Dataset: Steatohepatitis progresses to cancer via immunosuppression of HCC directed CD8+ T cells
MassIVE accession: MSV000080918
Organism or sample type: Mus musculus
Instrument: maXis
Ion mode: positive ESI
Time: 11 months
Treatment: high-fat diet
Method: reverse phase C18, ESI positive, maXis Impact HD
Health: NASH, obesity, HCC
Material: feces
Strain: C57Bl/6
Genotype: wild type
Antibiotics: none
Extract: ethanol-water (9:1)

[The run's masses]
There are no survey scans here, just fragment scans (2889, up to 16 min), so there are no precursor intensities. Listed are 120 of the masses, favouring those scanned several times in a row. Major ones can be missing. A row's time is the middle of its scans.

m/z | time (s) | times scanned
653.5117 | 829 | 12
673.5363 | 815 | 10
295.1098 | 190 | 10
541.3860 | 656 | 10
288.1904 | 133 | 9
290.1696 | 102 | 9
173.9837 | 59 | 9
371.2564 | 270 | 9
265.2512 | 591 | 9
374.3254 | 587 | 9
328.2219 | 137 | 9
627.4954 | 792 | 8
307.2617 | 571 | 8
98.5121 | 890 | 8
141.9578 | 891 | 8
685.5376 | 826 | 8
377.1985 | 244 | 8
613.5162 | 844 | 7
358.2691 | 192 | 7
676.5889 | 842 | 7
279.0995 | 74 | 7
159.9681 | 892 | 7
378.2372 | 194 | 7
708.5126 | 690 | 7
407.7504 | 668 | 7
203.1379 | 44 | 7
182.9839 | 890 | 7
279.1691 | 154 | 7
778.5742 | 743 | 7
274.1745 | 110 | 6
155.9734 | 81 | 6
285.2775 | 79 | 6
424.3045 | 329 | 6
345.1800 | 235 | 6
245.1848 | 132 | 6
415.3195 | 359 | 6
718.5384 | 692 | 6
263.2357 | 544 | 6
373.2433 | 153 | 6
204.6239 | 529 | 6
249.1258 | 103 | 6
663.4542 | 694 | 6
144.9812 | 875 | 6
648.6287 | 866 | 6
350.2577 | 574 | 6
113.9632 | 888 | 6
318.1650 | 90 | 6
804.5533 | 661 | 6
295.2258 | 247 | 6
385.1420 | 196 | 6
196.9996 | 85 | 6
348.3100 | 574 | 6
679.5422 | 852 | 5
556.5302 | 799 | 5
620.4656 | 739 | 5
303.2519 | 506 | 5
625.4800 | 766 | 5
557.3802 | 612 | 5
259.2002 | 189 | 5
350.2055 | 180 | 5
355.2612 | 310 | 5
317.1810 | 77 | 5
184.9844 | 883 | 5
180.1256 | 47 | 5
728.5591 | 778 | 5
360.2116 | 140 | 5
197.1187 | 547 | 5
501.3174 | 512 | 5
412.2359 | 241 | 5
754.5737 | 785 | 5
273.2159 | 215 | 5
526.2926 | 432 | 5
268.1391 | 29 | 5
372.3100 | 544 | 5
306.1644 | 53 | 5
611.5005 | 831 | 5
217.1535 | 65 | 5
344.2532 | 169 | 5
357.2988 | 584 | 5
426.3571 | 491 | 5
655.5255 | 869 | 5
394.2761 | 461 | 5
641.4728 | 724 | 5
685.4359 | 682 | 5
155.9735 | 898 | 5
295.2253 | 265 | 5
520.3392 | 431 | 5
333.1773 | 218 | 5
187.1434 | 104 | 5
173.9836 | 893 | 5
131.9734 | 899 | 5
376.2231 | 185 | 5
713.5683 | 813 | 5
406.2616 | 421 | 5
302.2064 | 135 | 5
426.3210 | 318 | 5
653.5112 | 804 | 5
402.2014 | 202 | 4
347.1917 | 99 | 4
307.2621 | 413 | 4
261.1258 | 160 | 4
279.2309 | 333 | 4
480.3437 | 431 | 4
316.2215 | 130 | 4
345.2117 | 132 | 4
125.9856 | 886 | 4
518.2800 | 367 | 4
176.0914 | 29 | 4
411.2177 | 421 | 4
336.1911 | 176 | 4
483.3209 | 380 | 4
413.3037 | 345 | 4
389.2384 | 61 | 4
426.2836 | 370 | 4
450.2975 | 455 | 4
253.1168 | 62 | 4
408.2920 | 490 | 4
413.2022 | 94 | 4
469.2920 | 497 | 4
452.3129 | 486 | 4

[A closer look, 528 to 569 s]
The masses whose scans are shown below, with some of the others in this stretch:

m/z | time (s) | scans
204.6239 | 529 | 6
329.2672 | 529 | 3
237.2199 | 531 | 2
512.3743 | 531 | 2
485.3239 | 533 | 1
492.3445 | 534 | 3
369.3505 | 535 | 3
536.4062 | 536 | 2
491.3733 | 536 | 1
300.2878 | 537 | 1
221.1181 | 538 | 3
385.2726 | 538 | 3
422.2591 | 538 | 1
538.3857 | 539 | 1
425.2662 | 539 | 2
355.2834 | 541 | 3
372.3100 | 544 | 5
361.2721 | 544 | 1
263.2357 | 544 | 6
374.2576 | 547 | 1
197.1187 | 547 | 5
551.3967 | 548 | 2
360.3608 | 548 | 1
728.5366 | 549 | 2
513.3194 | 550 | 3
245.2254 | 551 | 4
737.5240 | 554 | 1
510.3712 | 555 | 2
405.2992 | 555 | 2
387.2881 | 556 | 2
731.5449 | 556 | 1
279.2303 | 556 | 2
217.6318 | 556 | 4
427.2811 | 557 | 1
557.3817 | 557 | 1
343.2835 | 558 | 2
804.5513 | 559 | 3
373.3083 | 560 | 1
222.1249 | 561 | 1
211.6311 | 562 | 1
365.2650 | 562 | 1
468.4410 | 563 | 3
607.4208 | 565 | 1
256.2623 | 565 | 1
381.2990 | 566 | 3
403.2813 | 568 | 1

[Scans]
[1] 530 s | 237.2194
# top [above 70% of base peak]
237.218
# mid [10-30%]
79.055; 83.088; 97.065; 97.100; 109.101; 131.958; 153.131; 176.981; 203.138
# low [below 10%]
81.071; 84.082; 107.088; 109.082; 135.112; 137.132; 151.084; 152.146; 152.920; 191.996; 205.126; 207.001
Low-mass fragments fit 137.132 C10H17+, 109.101 C8H13+, 97.100 C7H13+.

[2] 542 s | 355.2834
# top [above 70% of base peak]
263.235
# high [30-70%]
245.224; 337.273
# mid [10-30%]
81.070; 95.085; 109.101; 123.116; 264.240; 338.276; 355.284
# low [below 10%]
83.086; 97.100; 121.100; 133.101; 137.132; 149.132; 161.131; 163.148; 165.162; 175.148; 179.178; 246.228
MG 18:2, C21H38O4, [M+H]+ (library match). (monoacylglycerol).
Fragment ions:
m/z 81.070 C6H9+
m/z 83.086 C6H11+
m/z 95.085 C7H11+
m/z 97.100 C7H13+
m/z 109.101 C8H13+
m/z 121.100 C9H13+
m/z 123.116 C9H15+
m/z 133.101 C10H13+
m/z 137.132 C10H17+
m/z 149.132 C11H17+
m/z 161.131 C12H17+
m/z 163.148 C12H19+
m/z 175.148 C13H19+
m/z 179.178 C13H23+
m/z 245.224 C18H29+
m/z 263.235 C18H31O+ loss of C3H8O3
m/z 337.273 C21H37O3+ loss of H2O
m/z 355.284 precursor

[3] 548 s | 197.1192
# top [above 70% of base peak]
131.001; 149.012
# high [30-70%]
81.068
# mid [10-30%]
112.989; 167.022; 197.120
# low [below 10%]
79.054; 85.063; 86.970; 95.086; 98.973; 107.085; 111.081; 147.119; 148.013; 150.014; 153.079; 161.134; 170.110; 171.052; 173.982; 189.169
Low-mass fragments fit 111.081 C7H11O+, 95.086 C7H11+.

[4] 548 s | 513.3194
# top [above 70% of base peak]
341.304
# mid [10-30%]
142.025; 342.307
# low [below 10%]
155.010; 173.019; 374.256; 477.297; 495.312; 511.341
Tentatively the lipid LPG 18:0 (C24H49O9P, [M+H]+). Confidence 0.64.
Fragment ions:
m/z 142.025 C6H6O4+•
m/z 155.010 C3H8O5P+
m/z 341.304 C21H41O3+
m/z 477.297 C24H46O7P+ loss of 2 H2O

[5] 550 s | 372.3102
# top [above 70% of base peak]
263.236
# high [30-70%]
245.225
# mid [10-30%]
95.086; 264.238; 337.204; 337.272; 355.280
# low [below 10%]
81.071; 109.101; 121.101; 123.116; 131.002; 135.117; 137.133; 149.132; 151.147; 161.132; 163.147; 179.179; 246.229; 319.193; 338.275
Comes out with scan 2, and together they fit one molecule, C21H38O4, as [M+H]+ there and [M+NH4]+ here. So this ion is probably C21H42NO4+.
Fragment ions:
m/z 81.071 C6H9+
m/z 95.086 C7H11+
m/z 109.101 C8H13+
m/z 121.101 C9H13+
m/z 123.116 C9H15+
m/z 135.117 C10H15+
m/z 137.133 C10H17+
m/z 149.132 C11H17+
m/z 151.147 C11H19+
m/z 161.132 C12H17+
m/z 163.147 C12H19+
m/z 179.179 C13H23+
m/z 245.225 C18H29+
m/z 263.236 C18H31O+
m/z 337.272 C21H37O3+ loss of H2O + NH3

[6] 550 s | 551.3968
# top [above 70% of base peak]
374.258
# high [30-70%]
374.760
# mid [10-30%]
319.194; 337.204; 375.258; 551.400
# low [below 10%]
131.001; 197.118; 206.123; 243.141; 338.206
Best ion formula, uncertain: C31H56N2O4P+. Another ion of the same compound would help confirm this. Confidence 0.72.

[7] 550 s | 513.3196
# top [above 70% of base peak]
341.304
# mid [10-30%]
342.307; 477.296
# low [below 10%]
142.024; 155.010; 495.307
Likely the lipid LPG 18:0 (C24H49O9P, [M+H]+). Confidence 0.75.
Fragment ions:
m/z 155.010 C3H8O5P+
m/z 341.304 C21H41O3+
m/z 477.296 C24H46O7P+ loss of 2 H2O
m/z 495.307 C24H48O8P+ loss of H2O

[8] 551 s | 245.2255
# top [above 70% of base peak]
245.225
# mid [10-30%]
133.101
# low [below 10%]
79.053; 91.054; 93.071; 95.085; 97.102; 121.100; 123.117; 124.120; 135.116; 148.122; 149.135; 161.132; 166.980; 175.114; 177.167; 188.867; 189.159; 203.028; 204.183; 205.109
Best ion formula, uncertain: C18H29+.

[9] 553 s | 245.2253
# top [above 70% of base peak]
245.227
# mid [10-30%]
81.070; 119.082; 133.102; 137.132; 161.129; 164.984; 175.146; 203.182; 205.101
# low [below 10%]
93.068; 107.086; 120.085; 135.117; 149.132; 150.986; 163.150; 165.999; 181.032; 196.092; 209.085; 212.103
Best ion formula, uncertain: C18H29+.

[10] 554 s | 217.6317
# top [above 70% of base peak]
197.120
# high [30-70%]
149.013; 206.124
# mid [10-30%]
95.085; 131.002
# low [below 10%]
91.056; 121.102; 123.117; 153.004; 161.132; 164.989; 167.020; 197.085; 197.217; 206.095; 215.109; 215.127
Unassigned.

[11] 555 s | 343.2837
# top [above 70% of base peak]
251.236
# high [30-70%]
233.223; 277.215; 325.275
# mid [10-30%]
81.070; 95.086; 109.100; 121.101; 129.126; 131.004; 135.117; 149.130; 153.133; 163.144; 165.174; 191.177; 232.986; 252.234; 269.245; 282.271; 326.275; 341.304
Likely the lipid MG 17:1 (C20H38O4, [M+H]+). Confidence 0.74.
Fragment ions:
m/z 81.070 C6H9+
m/z 95.086 C7H11+
m/z 121.101 C9H13+
m/z 129.126 C8H17O+
m/z 135.117 C10H15+
m/z 251.236 C17H31O+ loss of C3H8O3
m/z 269.245 C17H33O2+ loss of C3H6O2
m/z 277.215 C18H29O2+
m/z 325.275 C20H37O3+ loss of H2O

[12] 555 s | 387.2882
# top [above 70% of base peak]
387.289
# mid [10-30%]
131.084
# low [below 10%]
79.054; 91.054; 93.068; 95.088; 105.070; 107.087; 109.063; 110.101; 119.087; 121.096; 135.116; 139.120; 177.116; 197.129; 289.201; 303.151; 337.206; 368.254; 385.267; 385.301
The ion is C25H39O3+.

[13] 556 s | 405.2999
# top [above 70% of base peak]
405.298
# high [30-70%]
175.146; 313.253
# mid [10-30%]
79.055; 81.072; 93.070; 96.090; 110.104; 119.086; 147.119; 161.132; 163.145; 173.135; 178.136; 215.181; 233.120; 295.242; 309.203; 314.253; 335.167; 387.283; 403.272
Tentatively the lipid MG 22:5 (C25H40O4, [M+H]+). Much of the strong signal is not assigned to this ion.

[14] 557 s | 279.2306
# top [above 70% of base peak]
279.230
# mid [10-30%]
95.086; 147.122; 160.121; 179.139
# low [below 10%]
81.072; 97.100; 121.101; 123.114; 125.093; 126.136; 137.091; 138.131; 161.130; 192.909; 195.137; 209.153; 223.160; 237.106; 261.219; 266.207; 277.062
Best ion formula, uncertain: C18H31O2+.

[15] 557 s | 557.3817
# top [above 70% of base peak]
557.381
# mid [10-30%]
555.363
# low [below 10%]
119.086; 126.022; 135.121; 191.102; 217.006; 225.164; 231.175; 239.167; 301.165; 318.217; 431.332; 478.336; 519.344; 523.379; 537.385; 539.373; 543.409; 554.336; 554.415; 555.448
Best ion formula, uncertain: C34H53O6+.

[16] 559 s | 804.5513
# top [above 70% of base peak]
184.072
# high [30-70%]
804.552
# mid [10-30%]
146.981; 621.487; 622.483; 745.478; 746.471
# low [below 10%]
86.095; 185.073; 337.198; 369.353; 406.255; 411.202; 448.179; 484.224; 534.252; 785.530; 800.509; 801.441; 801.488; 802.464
Likely the lipid PC 38:7 (C46H78NO8P, [M+H]+). Confidence 0.89.
Fragment ions:
m/z 184.072 C5H15NO4P+
m/z 369.353 C27H45+
m/z 745.478 C43H70O8P+ loss of C3H9N
m/z 746.471 C42H69NO8P+ loss of C4H10
m/z 804.552 precursor

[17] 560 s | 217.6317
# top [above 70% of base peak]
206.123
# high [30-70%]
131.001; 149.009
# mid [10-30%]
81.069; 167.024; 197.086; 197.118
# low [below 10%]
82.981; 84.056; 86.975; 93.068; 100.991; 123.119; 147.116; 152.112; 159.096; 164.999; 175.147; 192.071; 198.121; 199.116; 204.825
No confident match or formula.

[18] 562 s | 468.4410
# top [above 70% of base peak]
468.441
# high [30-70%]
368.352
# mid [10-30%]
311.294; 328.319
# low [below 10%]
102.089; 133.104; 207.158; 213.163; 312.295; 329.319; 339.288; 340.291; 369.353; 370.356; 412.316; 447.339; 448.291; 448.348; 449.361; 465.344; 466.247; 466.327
Best ion formula, uncertain: C29H58NO3+. This scan alone may not settle the call. Confidence 0.79.
Candidates for C29H57NO3 [M+H]+, with the chance of each:
CCCCCCCCCCCCCCCCCC(=O)OCCN1C(C)(C)CC(O)CC1(C)C, p=10%
CCCCCCCCCCCCCCCCCCOC(=O)CN1C(C)(C)CC(O)CC1(C)C, p=3%
none of these, p=87%
Fragment ions:
m/z 213.163 C16H21+
m/z 311.294 C20H39O2+
m/z 328.319 C20H42NO2+
m/z 339.288 C21H39O3+
m/z 368.352 C23H46NO2+
m/z 468.441 precursor

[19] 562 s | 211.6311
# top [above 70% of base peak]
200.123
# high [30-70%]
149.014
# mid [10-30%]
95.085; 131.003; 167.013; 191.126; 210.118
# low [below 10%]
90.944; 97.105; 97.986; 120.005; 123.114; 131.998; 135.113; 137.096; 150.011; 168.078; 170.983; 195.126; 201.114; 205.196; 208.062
Unknown.

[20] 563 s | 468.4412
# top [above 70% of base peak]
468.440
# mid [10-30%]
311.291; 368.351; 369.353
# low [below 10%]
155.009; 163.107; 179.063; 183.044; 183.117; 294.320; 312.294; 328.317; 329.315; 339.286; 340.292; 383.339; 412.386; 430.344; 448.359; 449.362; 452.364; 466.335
Best ion formula, uncertain: C29H58NO3+.

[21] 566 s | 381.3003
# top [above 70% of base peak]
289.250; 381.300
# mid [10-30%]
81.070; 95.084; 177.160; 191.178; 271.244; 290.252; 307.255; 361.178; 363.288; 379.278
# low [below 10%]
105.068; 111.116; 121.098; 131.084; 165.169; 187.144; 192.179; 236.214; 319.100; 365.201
Tentatively the lipid MG 20:3 (C23H40O4, [M+H]+). Confidence 0.58.
Fragment ions:
m/z 81.070 C6H9+
m/z 95.084 C7H11+
m/z 111.116 C8H15+
m/z 131.084 C10H11+
m/z 191.178 C14H23+
m/z 289.250 C20H33O+ loss of C3H8O3
m/z 363.288 C23H39O3+ loss of H2O
m/z 381.300 precursor

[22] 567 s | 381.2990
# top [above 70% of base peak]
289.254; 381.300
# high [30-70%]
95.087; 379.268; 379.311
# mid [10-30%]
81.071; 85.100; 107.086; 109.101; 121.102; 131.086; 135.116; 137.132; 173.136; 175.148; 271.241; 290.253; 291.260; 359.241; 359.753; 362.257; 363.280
The ion is C23H41O4+.

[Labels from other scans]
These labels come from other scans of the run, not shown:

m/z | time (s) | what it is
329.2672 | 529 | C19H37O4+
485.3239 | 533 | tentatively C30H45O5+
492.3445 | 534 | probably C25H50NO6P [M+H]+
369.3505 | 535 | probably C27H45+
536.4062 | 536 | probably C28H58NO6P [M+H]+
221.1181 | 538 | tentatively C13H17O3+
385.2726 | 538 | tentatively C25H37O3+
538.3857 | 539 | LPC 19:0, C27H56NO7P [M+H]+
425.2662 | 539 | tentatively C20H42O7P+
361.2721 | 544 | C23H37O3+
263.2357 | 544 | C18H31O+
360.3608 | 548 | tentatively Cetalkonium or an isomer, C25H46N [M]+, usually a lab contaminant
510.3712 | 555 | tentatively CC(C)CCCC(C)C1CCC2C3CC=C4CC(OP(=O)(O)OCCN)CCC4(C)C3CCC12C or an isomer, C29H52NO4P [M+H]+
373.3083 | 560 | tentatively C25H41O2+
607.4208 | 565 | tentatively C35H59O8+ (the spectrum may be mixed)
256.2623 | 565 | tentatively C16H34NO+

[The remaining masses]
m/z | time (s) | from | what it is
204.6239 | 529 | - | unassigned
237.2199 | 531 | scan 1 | unassigned
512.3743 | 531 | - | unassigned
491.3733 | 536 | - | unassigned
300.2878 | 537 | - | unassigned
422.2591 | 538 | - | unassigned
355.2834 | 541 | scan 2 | putatively MG 18:2, C21H38O4 [M+H]+
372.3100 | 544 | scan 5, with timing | probably [M+NH4]+ of the molecule that gives 355.2834 (putatively MG 18:2)
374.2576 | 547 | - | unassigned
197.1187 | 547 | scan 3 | unassigned
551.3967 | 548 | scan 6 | tentatively C31H56N2O4P+
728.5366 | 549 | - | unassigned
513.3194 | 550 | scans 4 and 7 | likely LPG 18:0, C24H49O9P [M+H]+
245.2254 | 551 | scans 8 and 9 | tentatively C18H29+
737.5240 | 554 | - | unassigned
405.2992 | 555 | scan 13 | tentatively MG 22:5, C25H40O4 [M+H]+ (the spectrum may be mixed)
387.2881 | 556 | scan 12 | probably C25H39O3+
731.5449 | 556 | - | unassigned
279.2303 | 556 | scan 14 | tentatively C18H31O2+
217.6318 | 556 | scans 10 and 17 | unassigned
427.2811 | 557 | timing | probably [M+Na]+ of the molecule that gives 405.2992 (tentatively MG 22:5)
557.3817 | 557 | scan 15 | tentatively C34H53O6+
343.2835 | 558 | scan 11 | likely MG 17:1, C20H38O4 [M+H]+
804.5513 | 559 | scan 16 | likely PC 38:7, C46H78NO8P [M+H]+
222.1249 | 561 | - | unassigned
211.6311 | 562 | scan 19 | unassigned
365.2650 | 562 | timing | probably [M+Na]+ of the molecule that gives 343.2835 (likely MG 17:1)
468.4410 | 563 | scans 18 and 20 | tentatively C29H58NO3+
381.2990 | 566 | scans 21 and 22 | tentatively MG 20:3, C23H40O4 [M+H]+
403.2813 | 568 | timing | probably [M+Na]+ of the molecule that gives 381.2990 (tentatively MG 20:3)

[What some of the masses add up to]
- At 541 s, 2 masses probably come from one molecule, putatively MG 18:2 (C21H38O4): 355.2834 [M+H]+ and 372.3100 [M+NH4]+.
- At 555 s, 2 masses probably come from one molecule, tentatively MG 22:5 (C25H40O4): 405.2992 [M+H]+ and 427.2811 [M+Na]+.
- At 558 s, 2 masses probably come from one molecule, likely MG 17:1 (C20H38O4): 343.2835 [M+H]+ and 365.2650 [M+Na]+.
- At 566 s, 2 masses probably come from one molecule, tentatively MG 20:3 (C23H40O4): 381.2990 [M+H]+ and 403.2813 [M+Na]+.